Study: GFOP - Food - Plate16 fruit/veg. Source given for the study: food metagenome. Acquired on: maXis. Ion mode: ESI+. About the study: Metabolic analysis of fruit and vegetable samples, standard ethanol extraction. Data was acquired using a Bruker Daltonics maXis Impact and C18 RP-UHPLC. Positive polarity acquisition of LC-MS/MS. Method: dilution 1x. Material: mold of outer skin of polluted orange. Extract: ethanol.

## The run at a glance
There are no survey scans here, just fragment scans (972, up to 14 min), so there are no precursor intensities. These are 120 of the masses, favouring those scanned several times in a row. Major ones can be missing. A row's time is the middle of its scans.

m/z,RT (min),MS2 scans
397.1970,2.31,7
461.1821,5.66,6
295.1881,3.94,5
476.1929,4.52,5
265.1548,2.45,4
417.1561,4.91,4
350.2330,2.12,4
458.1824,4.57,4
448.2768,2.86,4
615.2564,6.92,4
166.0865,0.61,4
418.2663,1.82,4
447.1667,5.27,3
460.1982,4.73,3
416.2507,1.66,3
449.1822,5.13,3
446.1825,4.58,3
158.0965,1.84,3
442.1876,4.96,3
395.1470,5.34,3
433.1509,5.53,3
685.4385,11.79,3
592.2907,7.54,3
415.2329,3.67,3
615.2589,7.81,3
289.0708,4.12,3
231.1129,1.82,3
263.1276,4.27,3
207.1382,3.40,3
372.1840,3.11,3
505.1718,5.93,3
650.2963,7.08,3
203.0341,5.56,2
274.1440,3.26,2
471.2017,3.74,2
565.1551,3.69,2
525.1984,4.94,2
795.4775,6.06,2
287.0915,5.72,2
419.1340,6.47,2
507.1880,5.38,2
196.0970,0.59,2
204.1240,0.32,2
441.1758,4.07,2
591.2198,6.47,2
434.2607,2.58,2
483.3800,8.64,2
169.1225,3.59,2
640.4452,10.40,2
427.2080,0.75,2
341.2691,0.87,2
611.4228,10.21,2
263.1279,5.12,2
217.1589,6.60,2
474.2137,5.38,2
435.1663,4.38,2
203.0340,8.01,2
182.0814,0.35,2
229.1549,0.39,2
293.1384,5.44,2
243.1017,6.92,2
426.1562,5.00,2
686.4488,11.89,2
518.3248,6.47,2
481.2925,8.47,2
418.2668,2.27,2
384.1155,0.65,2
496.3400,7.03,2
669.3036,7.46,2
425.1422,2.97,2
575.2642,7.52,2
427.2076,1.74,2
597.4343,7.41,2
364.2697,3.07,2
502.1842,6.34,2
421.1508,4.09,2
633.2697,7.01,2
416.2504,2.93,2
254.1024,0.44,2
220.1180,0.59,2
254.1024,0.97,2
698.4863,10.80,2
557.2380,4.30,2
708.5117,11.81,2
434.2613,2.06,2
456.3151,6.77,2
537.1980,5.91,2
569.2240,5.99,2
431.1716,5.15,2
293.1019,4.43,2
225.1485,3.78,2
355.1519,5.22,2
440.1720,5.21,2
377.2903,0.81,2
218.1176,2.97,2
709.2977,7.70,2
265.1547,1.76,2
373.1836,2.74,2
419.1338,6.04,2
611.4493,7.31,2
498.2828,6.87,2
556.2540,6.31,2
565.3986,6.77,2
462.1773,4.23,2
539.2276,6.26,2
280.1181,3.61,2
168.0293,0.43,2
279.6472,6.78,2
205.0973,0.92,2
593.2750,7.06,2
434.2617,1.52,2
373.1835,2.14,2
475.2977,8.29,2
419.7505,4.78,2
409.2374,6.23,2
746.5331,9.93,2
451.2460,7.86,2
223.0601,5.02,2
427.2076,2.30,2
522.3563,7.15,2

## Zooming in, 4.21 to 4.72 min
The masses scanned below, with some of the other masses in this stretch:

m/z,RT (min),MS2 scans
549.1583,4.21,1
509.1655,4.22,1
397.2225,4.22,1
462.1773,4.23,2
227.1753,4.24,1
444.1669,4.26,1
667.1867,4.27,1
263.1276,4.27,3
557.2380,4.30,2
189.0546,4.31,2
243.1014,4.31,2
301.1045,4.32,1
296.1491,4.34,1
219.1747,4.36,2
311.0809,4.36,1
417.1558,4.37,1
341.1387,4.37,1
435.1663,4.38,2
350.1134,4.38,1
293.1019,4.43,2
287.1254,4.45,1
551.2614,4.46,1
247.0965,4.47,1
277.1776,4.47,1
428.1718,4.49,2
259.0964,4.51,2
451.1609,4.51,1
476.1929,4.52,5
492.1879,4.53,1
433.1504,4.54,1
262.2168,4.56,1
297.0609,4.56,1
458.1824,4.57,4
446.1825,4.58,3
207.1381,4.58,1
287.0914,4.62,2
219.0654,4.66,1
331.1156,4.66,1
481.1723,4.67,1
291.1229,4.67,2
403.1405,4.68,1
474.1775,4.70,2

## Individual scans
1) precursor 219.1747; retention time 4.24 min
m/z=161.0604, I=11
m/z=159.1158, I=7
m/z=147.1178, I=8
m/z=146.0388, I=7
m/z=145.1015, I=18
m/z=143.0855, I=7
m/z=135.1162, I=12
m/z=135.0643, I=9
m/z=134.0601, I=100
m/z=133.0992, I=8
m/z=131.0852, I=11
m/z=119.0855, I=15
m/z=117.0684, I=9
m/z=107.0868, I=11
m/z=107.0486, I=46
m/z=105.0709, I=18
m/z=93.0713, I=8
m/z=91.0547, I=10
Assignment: Best ion formula, uncertain: C15H23O+.

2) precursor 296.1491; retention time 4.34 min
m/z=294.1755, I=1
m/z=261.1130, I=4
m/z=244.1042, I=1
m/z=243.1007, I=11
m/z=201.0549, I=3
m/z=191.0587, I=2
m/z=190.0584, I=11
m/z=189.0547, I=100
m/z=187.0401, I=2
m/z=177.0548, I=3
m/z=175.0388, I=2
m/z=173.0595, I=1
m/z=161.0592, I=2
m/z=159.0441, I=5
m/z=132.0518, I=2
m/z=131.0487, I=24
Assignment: Likely formula C15H18O5 ([M+NH4]+, ion C15H22NO5+). Some main peaks are unassigned, so the spectrum may be mixed.

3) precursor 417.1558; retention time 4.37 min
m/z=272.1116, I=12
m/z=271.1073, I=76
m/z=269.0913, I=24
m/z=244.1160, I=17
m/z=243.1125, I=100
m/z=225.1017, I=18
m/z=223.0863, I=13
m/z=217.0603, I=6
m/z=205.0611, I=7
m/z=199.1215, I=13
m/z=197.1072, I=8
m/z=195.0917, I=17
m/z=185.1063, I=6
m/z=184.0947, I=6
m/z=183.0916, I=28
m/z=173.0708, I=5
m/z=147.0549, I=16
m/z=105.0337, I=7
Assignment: The ion is C23H21N4O4+. Confidence 0.98. Likely class: Diazanaphthalenes.
Peak formulas, by exact mass: 105.0337 C7H5O+; 147.0549 C8H7N2O+; 173.0708 C10H9N2O+; 183.0916 C12H11N2+; 195.0917 C13H11N2+; 197.1072 C13H13N2+; 205.0611 C10H9N2O3+; 217.0603 C11H9N2O3+; 223.0863 C14H11N2O+; 225.1017 C14H13N2O+; 243.1125 C14H15N2O2+; 269.0913 C15H13N2O3+; 271.1073 C15H15N2O3+

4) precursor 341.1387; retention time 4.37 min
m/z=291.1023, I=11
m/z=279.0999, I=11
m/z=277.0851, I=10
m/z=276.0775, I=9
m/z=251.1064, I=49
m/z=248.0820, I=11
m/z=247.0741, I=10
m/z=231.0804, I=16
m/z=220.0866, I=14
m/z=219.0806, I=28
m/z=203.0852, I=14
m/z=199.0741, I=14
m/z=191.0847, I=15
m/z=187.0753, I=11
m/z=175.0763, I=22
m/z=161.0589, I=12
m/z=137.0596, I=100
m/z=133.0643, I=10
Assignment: The ion is C20H21O5+. Confidence 1.00.
Peak formulas, by exact mass: 133.0643 C9H9O+; 137.0596 C8H9O2+; 161.0589 C10H9O2+; 175.0763 C11H11O2+; 187.0753 C12H11O2+; 191.0847 C15H11+; 203.0852 C16H11+; 219.0806 C16H11O+; 231.0804 C17H11O+; 251.1064 C17H15O2+; 277.0851 C18H13O3+; 291.1023 C19H15O3+

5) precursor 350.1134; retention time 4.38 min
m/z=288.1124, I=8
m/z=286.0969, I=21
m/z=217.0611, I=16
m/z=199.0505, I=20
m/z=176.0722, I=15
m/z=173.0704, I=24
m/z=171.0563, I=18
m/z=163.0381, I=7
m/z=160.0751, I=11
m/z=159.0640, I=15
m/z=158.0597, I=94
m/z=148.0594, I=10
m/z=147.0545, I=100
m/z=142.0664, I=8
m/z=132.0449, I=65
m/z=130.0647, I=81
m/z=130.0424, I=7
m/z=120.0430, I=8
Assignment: Likely formula C19H15N3O4 ([M+H]+, ion C19H16N3O4+). Confidence 0.94.
Peak formulas, by exact mass: 130.0647 C9H8N+; 132.0449 C8H6NO+; 147.0545 C8H7N2O+; 158.0597 C10H8NO+; 160.0751 C10H10NO+; 163.0381 C9H7O3+; 171.0563 C10H7N2O+; 173.0704 C10H9N2O+; 199.0505 C11H7N2O2+; 217.0611 C11H9N2O3+; 286.0969 C18H12N3O+; 288.1124 C18H14N3O+

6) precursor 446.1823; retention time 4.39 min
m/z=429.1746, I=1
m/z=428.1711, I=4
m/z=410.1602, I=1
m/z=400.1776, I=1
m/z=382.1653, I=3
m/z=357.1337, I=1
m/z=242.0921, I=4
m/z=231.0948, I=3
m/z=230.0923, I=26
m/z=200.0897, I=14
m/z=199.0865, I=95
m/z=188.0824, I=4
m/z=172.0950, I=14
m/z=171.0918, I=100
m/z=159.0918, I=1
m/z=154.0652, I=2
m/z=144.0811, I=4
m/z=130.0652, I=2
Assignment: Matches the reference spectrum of Fumiquinazoline a. Formula C24H23N5O4, ion [M+H]+, structure CC1NC2N(C1=O)c1ccccc1C2(O)CC1C(=O)NC(C)c2nc3ccccc3c(=O)n21. A positional isomer or stereoisomer could give the same spectrum.
Peak formulas, by exact mass: 130.0652 C9H8N+; 144.0811 C10H10N+; 154.0652 C11H8N+; 159.0918 C10H11N2+; 171.0918 C11H11N2+; 188.0824 C10H10N3O+; 199.0865 C12H11N2O+; 230.0923 C12H12N3O2+; 242.0921 C13H12N3O2+; 357.1337 C21H17N4O2+; 382.1653 C23H20N5O+; 400.1776 C23H22N5O2+; 410.1602 C24H20N5O2+; 428.1711 C24H22N5O3+

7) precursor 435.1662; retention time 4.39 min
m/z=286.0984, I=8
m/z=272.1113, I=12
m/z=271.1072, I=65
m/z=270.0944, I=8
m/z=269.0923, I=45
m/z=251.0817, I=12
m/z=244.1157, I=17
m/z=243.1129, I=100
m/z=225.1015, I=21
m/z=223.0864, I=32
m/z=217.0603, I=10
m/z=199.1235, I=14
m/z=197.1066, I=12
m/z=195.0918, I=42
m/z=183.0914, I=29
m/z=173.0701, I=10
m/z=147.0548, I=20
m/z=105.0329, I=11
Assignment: Formula C23H22N4O5, ion [M+H]+. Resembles Tryptoquivaline Q (CC1(C)NC2N(C1=O)c1ccccc1C2(O)CC(C(=O)O)n1cnc2ccccc2c1=O) but not peak for peak; possibly an isomer.
Peak formulas, by exact mass: 147.0548 C8H7N2O+; 173.0701 C10H9N2O+; 183.0914 C12H11N2+; 197.1066 C13H13N2+; 199.1235 C13H15N2+; 217.0603 C11H9N2O3+; 225.1015 C14H13N2O+; 243.1129 C14H15N2O2+; 271.1072 C15H15N2O3+; 286.0984 C18H12N3O+

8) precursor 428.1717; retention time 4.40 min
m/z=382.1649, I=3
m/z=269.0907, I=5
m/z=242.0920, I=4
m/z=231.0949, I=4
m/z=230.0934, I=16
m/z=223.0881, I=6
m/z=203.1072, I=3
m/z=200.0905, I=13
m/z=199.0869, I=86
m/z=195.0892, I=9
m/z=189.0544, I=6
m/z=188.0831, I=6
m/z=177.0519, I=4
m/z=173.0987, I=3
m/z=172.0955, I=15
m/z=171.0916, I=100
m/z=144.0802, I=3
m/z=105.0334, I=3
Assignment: The ion is C24H22N5O3+. Confidence 1.00. Likely class: Diazanaphthalenes.
Peak formulas, by exact mass: 171.0916 C11H11N2+; 189.0544 C11H9O3+; 199.0869 C12H11N2O+

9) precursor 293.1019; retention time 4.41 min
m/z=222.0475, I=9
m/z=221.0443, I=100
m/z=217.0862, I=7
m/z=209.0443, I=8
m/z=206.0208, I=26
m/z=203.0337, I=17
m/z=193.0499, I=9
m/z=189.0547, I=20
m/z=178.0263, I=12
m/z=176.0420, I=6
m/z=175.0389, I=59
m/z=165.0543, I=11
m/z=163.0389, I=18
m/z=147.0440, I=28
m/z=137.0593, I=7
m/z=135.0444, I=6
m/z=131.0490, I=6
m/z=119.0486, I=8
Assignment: Likely formula C15H16O6 ([M+H]+, ion C15H17O6+). Confidence 0.93.
Peak formulas, by exact mass: 119.0486 C8H7O+; 131.0490 C9H7O+; 135.0444 C8H7O2+; 137.0593 C8H9O2+; 147.0440 C9H7O2+; 163.0389 C9H7O3+; 165.0543 C9H9O3+; 175.0389 C10H7O3+; 178.0263 C9H6O4+•; 189.0547 C11H9O3+; 193.0499 C10H9O4+; 203.0337 C11H7O4+; 206.0208 C10H6O5+•; 209.0443 C10H9O5+; 217.0862 C13H13O3+; 221.0443 C11H9O5+

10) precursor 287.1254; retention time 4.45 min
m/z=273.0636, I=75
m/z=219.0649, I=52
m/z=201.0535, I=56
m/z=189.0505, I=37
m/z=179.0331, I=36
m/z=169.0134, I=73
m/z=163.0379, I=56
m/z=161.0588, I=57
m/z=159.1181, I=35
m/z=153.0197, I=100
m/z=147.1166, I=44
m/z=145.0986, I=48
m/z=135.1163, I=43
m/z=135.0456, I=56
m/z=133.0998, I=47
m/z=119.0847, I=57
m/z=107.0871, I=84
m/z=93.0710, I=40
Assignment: Best ion formula, uncertain: C15H20NaO4+.

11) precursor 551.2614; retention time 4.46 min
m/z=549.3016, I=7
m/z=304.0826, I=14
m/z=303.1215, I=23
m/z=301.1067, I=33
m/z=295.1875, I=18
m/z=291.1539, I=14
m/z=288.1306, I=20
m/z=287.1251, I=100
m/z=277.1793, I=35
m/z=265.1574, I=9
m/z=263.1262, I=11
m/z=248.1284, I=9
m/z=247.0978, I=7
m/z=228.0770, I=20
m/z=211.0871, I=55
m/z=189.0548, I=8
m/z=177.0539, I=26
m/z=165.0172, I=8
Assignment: Best ion formula, uncertain: C30H40NaO8+. Confidence 0.71.
Peak formulas, by exact mass: 177.0539 C10H9O3+; 189.0548 C11H9O3+; 263.1262 C13H20NaO4+; 277.1793 C17H25O3+; 287.1251 C15H20NaO4+; 295.1875 C15H28NaO4+; 301.1067 C17H17O5+

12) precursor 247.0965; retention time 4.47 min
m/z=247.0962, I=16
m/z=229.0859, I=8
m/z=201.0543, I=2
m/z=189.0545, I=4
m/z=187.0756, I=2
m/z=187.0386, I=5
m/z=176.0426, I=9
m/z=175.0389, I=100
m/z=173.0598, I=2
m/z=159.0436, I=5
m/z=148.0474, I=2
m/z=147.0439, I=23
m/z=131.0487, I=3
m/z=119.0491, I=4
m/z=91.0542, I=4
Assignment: Likely formula C14H14O4 ([M+H]+, ion C14H15O4+). Confidence 0.99. Likely class: Coumarins and derivatives.
Peak formulas, by exact mass: 119.0491 C8H7O+; 147.0439 C9H7O2+; 159.0436 C10H7O2+; 175.0389 C10H7O3+; 187.0386 C11H7O3+; 189.0545 C11H9O3+; 229.0859 C14H13O3+; 247.0962 precursor
Structure candidates for C14H14O4 [M+H]+, most likely first: CC1(C)Oc2ccc3ccc(=O)oc3c2CC1O 0.28; columbianetin, CC(C)(O)C1Cc2c(ccc3ccc(=O)oc23)O1 0.14; CC1(CO)CCc2c(ccc3ccc(=O)oc23)O1 0.11; CC(CO)C1Cc2c(ccc3ccc(=O)oc23)O1 (in silico) 0.08; CC1(C)OC1Cc1c(O)ccc2ccc(=O)oc12 0.03; not listed 0.36

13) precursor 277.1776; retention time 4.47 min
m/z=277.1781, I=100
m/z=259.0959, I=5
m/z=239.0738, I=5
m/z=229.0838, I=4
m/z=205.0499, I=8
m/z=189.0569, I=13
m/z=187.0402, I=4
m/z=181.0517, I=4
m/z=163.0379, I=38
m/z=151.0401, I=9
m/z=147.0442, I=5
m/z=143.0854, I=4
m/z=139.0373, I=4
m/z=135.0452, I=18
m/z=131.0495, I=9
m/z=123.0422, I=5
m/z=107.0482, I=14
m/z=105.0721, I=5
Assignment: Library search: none. Formula: undetermined.

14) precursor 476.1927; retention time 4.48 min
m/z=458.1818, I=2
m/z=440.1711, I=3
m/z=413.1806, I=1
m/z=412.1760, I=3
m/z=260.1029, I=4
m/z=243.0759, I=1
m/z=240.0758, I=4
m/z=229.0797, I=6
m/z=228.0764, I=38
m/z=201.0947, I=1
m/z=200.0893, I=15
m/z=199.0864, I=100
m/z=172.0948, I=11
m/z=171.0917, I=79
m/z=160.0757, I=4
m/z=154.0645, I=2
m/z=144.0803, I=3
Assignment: [M+H]+ of C25H25N5O5; best candidate, uncertain: Fumiquinazoline E, COC1(C)N=C(O)C(CC2(O)c3ccccc3N3C(=O)C(C)NC32)n2c1nc1ccccc1c2=O. Confidence 0.70. Likely class: Diazanaphthalenes.
Peak formulas, by exact mass: 171.0917 C11H11N2+; 199.0864 C12H11N2O+; 228.0764 C12H10N3O2+; 260.1029 C13H14N3O3+
Structure candidates for C25H25N5O5 [M+H]+, most likely first: Fumiquinazoline E, COC1(C)N=C(O)C(CC2(O)c3ccccc3N3C(=O)C(C)NC32)n2c1nc1ccccc1c2=O 0.70; not listed 0.30

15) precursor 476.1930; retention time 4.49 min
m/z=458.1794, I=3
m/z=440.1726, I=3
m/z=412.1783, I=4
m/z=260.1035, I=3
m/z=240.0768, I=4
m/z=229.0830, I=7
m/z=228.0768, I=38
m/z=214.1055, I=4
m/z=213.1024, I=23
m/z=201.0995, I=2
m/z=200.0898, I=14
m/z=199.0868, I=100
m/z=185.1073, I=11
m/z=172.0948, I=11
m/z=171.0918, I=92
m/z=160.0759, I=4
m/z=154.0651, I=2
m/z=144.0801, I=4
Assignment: [M+H]+ of C25H25N5O5; best candidate, uncertain: Fumiquinazoline E, COC1(C)N=C(O)C(CC2(O)c3ccccc3N3C(=O)C(C)NC32)n2c1nc1ccccc1c2=O. Confidence 0.68. Likely class: Diazanaphthalenes.
Peak formulas, by exact mass: 144.0801 C10H10N+; 160.0759 C10H10NO+; 171.0918 C11H11N2+; 185.1073 C12H13N2+; 199.0868 C12H11N2O+; 213.1024 C13H13N2O+; 228.0768 C12H10N3O2+
Structure candidates for C25H25N5O5 [M+H]+, most likely first: Fumiquinazoline E, COC1(C)N=C(O)C(CC2(O)c3ccccc3N3C(=O)C(C)NC32)n2c1nc1ccccc1c2=O 0.68; not listed 0.32

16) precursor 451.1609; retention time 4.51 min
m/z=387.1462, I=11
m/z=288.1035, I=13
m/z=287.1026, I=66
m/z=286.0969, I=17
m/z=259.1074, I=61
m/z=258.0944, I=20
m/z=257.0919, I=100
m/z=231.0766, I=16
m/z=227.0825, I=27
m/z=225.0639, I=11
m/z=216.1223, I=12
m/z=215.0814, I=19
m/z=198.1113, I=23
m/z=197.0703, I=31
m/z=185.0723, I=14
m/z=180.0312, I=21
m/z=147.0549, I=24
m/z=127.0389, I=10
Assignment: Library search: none. Formula: undetermined. By mass alone: 147.0549 C8H7N2O+, 127.0389 C6H7O3+.

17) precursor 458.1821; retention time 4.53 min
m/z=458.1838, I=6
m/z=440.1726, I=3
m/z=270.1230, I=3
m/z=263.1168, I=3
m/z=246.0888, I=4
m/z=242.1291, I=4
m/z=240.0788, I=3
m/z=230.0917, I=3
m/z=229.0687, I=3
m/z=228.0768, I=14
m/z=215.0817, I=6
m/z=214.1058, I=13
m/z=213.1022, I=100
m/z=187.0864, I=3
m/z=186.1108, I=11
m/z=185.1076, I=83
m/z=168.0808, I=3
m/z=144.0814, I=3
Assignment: Elutes with scan 14, and together they fit one molecule, C25H25N5O5, as [M+H]+ there and [M+H-H2O]+ here. That would make the ion C25H24N5O4+.
Peak formulas, by exact mass: 144.0814 C10H10N+; 168.0808 C12H10N+; 185.1076 C12H13N2+; 213.1022 C13H13N2O+; 228.0768 C12H10N3O2+; 440.1726 C25H22N5O3+; 458.1838 precursor

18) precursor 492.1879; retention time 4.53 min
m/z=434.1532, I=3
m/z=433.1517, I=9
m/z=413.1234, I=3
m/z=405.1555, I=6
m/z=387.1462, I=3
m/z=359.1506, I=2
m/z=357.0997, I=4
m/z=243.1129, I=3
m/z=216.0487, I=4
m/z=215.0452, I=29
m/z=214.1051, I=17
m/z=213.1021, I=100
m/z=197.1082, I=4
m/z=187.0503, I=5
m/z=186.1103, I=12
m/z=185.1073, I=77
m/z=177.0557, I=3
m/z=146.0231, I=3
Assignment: Best ion formula, uncertain: C25H26N5O6+. Confidence 0.59.
Peak formulas, by exact mass: 185.1073 C12H13N2+; 187.0503 C10H7N2O2+; 197.1082 C13H13N2+; 213.1021 C13H13N2O+; 215.0452 C11H7N2O3+; 405.1555 C22H21N4O4+; 433.1517 C23H21N4O5+
Structure candidates for C25H25N5O6 [M+H]+, most likely first: CC1(C)NC2N(C1=O)c1ccccc1C2(O)CC(C(=O)NCC(=O)O)n1cnc2ccccc2c1=O (in silico) 0.06; CC(NC(=O)C(C)NC(=O)C(Cc1c[nH]c2ccccc12)n1c(=O)[nH]c2ccccc2c1=O)C(=O)O 0.04; not listed 0.90

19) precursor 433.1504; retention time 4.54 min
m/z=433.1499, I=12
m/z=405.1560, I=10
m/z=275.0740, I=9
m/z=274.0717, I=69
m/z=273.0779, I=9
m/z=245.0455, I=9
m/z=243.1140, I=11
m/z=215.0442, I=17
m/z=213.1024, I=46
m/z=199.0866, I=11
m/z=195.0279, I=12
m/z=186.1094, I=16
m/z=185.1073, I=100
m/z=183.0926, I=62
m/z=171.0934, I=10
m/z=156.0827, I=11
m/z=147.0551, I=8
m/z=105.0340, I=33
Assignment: Best ion formula, uncertain: C22H25O9+. A better scan would help confirm this. Some main peaks are unassigned, so the spectrum may be mixed.

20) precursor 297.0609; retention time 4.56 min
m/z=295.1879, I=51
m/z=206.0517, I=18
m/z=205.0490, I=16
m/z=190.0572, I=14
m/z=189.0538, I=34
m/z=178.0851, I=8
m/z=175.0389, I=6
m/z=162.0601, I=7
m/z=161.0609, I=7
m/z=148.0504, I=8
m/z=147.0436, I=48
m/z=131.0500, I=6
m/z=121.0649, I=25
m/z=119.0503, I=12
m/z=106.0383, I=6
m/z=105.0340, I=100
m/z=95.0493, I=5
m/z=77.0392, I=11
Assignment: Likely formula C13H12O8 ([M+H]+, ion C13H13O8+). Confidence 0.73.
Peak formulas, by exact mass: 77.0392 C6H5+; 95.0493 C6H7O+; 105.0340 C7H5O+; 121.0649 C8H9O+; 131.0500 C9H7O+; 147.0436 C9H7O2+; 175.0389 C10H7O3+; 189.0538 C11H9O3+; 205.0490 C11H9O4+

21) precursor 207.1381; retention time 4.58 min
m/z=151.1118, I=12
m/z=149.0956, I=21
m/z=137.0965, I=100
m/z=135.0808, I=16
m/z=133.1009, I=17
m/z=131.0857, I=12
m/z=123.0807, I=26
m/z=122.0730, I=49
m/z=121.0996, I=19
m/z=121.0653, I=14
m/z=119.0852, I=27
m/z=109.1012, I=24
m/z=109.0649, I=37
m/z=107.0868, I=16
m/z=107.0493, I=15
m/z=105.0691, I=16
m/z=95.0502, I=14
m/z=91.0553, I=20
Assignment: The ion is C13H19O2+. Confidence 1.00.
Peak formulas, by exact mass: 105.0691 C8H9+; 107.0493 C7H7O+; 109.0649 C7H9O+; 109.1012 C8H13+; 119.0852 C9H11+; 121.0653 C8H9O+; 122.0730 C8H10O+•; 123.0807 C8H11O+; 131.0857 C10H11+; 133.1009 C10H13+; 135.0808 C9H11O+; 137.0965 C9H13O+; 149.0956 C10H13O+; 151.1118 C10H15O+

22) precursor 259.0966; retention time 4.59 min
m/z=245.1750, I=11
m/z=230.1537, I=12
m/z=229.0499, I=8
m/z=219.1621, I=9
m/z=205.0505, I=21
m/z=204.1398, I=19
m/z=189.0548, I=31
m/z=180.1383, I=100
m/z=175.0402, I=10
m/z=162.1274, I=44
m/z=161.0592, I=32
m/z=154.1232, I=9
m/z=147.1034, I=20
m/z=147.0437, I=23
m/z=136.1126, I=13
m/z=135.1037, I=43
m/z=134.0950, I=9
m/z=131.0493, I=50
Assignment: Best ion formula, uncertain: C15H15O4+. Some main peaks are unassigned, so the spectrum may be mixed.

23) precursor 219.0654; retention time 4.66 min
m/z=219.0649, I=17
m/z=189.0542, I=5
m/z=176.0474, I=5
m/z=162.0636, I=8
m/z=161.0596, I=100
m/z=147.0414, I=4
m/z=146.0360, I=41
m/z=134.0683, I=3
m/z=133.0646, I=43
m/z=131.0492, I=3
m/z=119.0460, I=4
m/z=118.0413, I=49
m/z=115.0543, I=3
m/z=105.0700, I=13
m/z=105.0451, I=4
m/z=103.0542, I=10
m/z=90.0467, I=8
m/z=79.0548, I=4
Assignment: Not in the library, but it fragments like Anhydrobrazilic Acid (COc1ccc2c(=O)c(CC(=O)O)coc2c1) offset by -15.9949 = -O. Ion C12H11O4+, neutral C12H10O4. Suggests one oxygen fewer (a deoxy form). The formula is firmer than the structure.
Peak formulas, by exact mass: 103.0542 C8H7+; 105.0700 C8H9+; 115.0543 C9H7+; 118.0413 C8H6O+•; 133.0646 C9H9O+; 146.0360 C9H6O2+•; 161.0596 C10H9O2+; 189.0542 C11H9O3+; 219.0649 precursor

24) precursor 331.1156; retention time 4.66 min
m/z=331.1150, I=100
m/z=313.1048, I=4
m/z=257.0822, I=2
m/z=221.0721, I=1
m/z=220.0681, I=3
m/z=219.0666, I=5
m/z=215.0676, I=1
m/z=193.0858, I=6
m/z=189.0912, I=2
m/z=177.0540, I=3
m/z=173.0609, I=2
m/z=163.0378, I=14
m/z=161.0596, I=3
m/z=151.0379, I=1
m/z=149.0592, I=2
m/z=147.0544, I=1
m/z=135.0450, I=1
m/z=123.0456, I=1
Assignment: Best ion formula, uncertain: C16H20NaO6+.

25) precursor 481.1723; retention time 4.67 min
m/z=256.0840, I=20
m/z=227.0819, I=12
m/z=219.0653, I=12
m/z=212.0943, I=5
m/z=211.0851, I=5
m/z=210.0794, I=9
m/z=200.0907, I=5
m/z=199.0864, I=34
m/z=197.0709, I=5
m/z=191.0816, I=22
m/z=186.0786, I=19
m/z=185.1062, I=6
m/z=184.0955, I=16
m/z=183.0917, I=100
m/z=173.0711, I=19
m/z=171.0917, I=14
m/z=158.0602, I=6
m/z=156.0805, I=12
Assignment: Reads as calcium adduct ion (CaC14H36N3O10Cl+). Confidence 0.55.

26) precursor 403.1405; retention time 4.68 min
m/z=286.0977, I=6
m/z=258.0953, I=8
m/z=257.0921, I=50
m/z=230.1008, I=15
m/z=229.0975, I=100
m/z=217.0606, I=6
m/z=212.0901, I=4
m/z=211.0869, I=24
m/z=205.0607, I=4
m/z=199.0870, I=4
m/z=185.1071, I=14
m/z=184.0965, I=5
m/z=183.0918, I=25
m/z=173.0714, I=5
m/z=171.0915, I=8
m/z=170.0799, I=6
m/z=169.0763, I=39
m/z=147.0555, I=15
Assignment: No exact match. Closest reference: Tryptoquivaline Q, CC1(C)NC2N(C1=O)c1ccccc1C2(O)CC(C(=O)O)n1cnc2ccccc2c1=O ([M+H-H2O]+ 417.1557), shifted by -14.0157 (-CH2). That gives C22H19N4O4+.
Peak formulas, by exact mass: 147.0555 C8H7N2O+; 169.0763 C11H9N2+; 171.0915 C11H11N2+; 173.0714 C10H9N2O+; 183.0918 C12H11N2+; 185.1071 C12H13N2+; 199.0870 C12H11N2O+; 205.0607 C10H9N2O3+; 211.0869 C13H11N2O+; 217.0606 C11H9N2O3+; 229.0975 C13H13N2O2+; 257.0921 C14H13N2O3+; 286.0977 C18H12N3O+

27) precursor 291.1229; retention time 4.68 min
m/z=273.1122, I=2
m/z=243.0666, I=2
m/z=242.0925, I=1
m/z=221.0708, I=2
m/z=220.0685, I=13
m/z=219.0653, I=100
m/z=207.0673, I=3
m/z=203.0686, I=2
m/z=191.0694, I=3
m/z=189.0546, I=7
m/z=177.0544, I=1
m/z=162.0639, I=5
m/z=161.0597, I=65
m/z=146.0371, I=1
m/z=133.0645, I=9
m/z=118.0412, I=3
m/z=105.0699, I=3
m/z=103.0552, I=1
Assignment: Likely formula C16H18O5 ([M+H]+, ion C16H19O5+). Confidence 0.84. Likely class: Coumarins and derivatives.
Peak formulas, by exact mass: 133.0645 C9H9O+; 161.0597 C10H9O2+; 189.0546 C11H9O3+; 219.0653 C12H11O4+
Structure candidates, most likely first: Isosibiricin, COc1cc(OC)c2ccc(=O)oc2c1CC(=O)C(C)C as [M+H]+ 0.10; Sibiricin, COc1cc(OC)c2ccc(=O)oc2c1CC1OC1(C)C as [M+H]+ 0.04; Isomexoticin, COc1cc(OC)c2ccc(=O)oc2c1CC(O)C(C)(C)O as [M+H-H2O]+ 0.03; not listed 0.83

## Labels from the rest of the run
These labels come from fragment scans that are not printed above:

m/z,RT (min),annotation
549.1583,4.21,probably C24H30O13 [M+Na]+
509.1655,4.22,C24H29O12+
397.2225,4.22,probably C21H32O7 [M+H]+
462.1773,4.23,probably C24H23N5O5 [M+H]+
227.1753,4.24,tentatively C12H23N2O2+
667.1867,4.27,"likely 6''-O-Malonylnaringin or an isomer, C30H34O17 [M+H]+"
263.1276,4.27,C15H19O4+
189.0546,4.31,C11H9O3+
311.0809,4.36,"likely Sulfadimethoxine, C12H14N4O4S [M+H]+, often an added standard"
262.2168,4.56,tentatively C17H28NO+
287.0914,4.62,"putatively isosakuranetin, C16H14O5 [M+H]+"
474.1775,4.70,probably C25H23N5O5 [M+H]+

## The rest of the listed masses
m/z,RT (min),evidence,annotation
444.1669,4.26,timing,probably [M+H-H2O]+ of the molecule that gives 462.1773 (C24H23N5O5)
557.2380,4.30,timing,probably [2M+H]+ of the molecule that gives 296.1491 (C15H18O5)
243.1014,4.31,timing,probably [M+H-2H2O]+ of the molecule that gives 296.1491 (C15H18O5)
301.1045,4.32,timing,probably [M+Na]+ of the molecule that gives 296.1491 (C15H18O5)
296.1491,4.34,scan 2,probably C15H18O5 [M+NH4]+ (the spectrum may be mixed)
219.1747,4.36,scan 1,tentatively C15H23O+
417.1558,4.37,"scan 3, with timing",probably [M+H-H2O]+ of the molecule that gives 435.1663 (tentatively Tryptoquivaline Q or an isomer)
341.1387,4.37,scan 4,C20H21O5+
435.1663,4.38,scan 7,"tentatively Tryptoquivaline Q or an isomer, C23H22N4O5 [M+H]+"
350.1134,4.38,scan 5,probably C19H15N3O4 [M+H]+
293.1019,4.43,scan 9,probably C15H16O6 [M+H]+
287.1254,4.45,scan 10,tentatively C15H20NaO4+
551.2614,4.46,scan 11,tentatively C30H40NaO8+
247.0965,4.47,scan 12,probably C14H14O4 [M+H]+
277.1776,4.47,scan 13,unlabelled
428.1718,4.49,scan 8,C24H22N5O3+
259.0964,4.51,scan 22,tentatively C15H15O4+ (the spectrum may be mixed)
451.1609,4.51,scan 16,unlabelled
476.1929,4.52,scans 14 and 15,"tentatively Fumiquinazoline E, C25H25N5O5 [M+H]+"
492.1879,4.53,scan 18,tentatively C25H26N5O6+
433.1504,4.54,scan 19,tentatively C22H25O9+ (the spectrum may be mixed)
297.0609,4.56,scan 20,probably C13H12O8 [M+H]+
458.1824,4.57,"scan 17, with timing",probably [M+H-H2O]+ of the molecule that gives 476.1929 (tentatively Fumiquinazoline E)
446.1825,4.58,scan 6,"putatively Fumiquinazoline a, C24H23N5O4 [M+H]+"
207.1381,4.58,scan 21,C13H19O2+
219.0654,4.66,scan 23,C12H11O4+
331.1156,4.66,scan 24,tentatively C16H20NaO6+
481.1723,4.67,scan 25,probably a calcium adduct ion
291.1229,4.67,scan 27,probably C16H18O5 [M+H]+
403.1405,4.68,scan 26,C22H19N4O4+

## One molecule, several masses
- At 4.23 min, 2 masses probably come from one molecule, C24H23N5O5: 462.1773 [M+H]+ and 444.1669 [M+H-H2O]+.
- At 4.34 min, 4 masses probably come from one molecule, C15H18O5: 296.1491 [M+NH4]+, 301.1045 [M+Na]+, 243.1014 [M+H-2H2O]+ and 557.2380 [2M+H]+.
- At 4.38 min, 2 masses probably come from one molecule, tentatively Tryptoquivaline Q or an isomer (C23H22N4O5): 435.1663 [M+H]+ and 417.1558 [M+H-H2O]+.
- At 4.52 min, 2 masses probably come from one molecule, tentatively Fumiquinazoline E (C25H25N5O5): 476.1929 [M+H]+ and 458.1824 [M+H-H2O]+.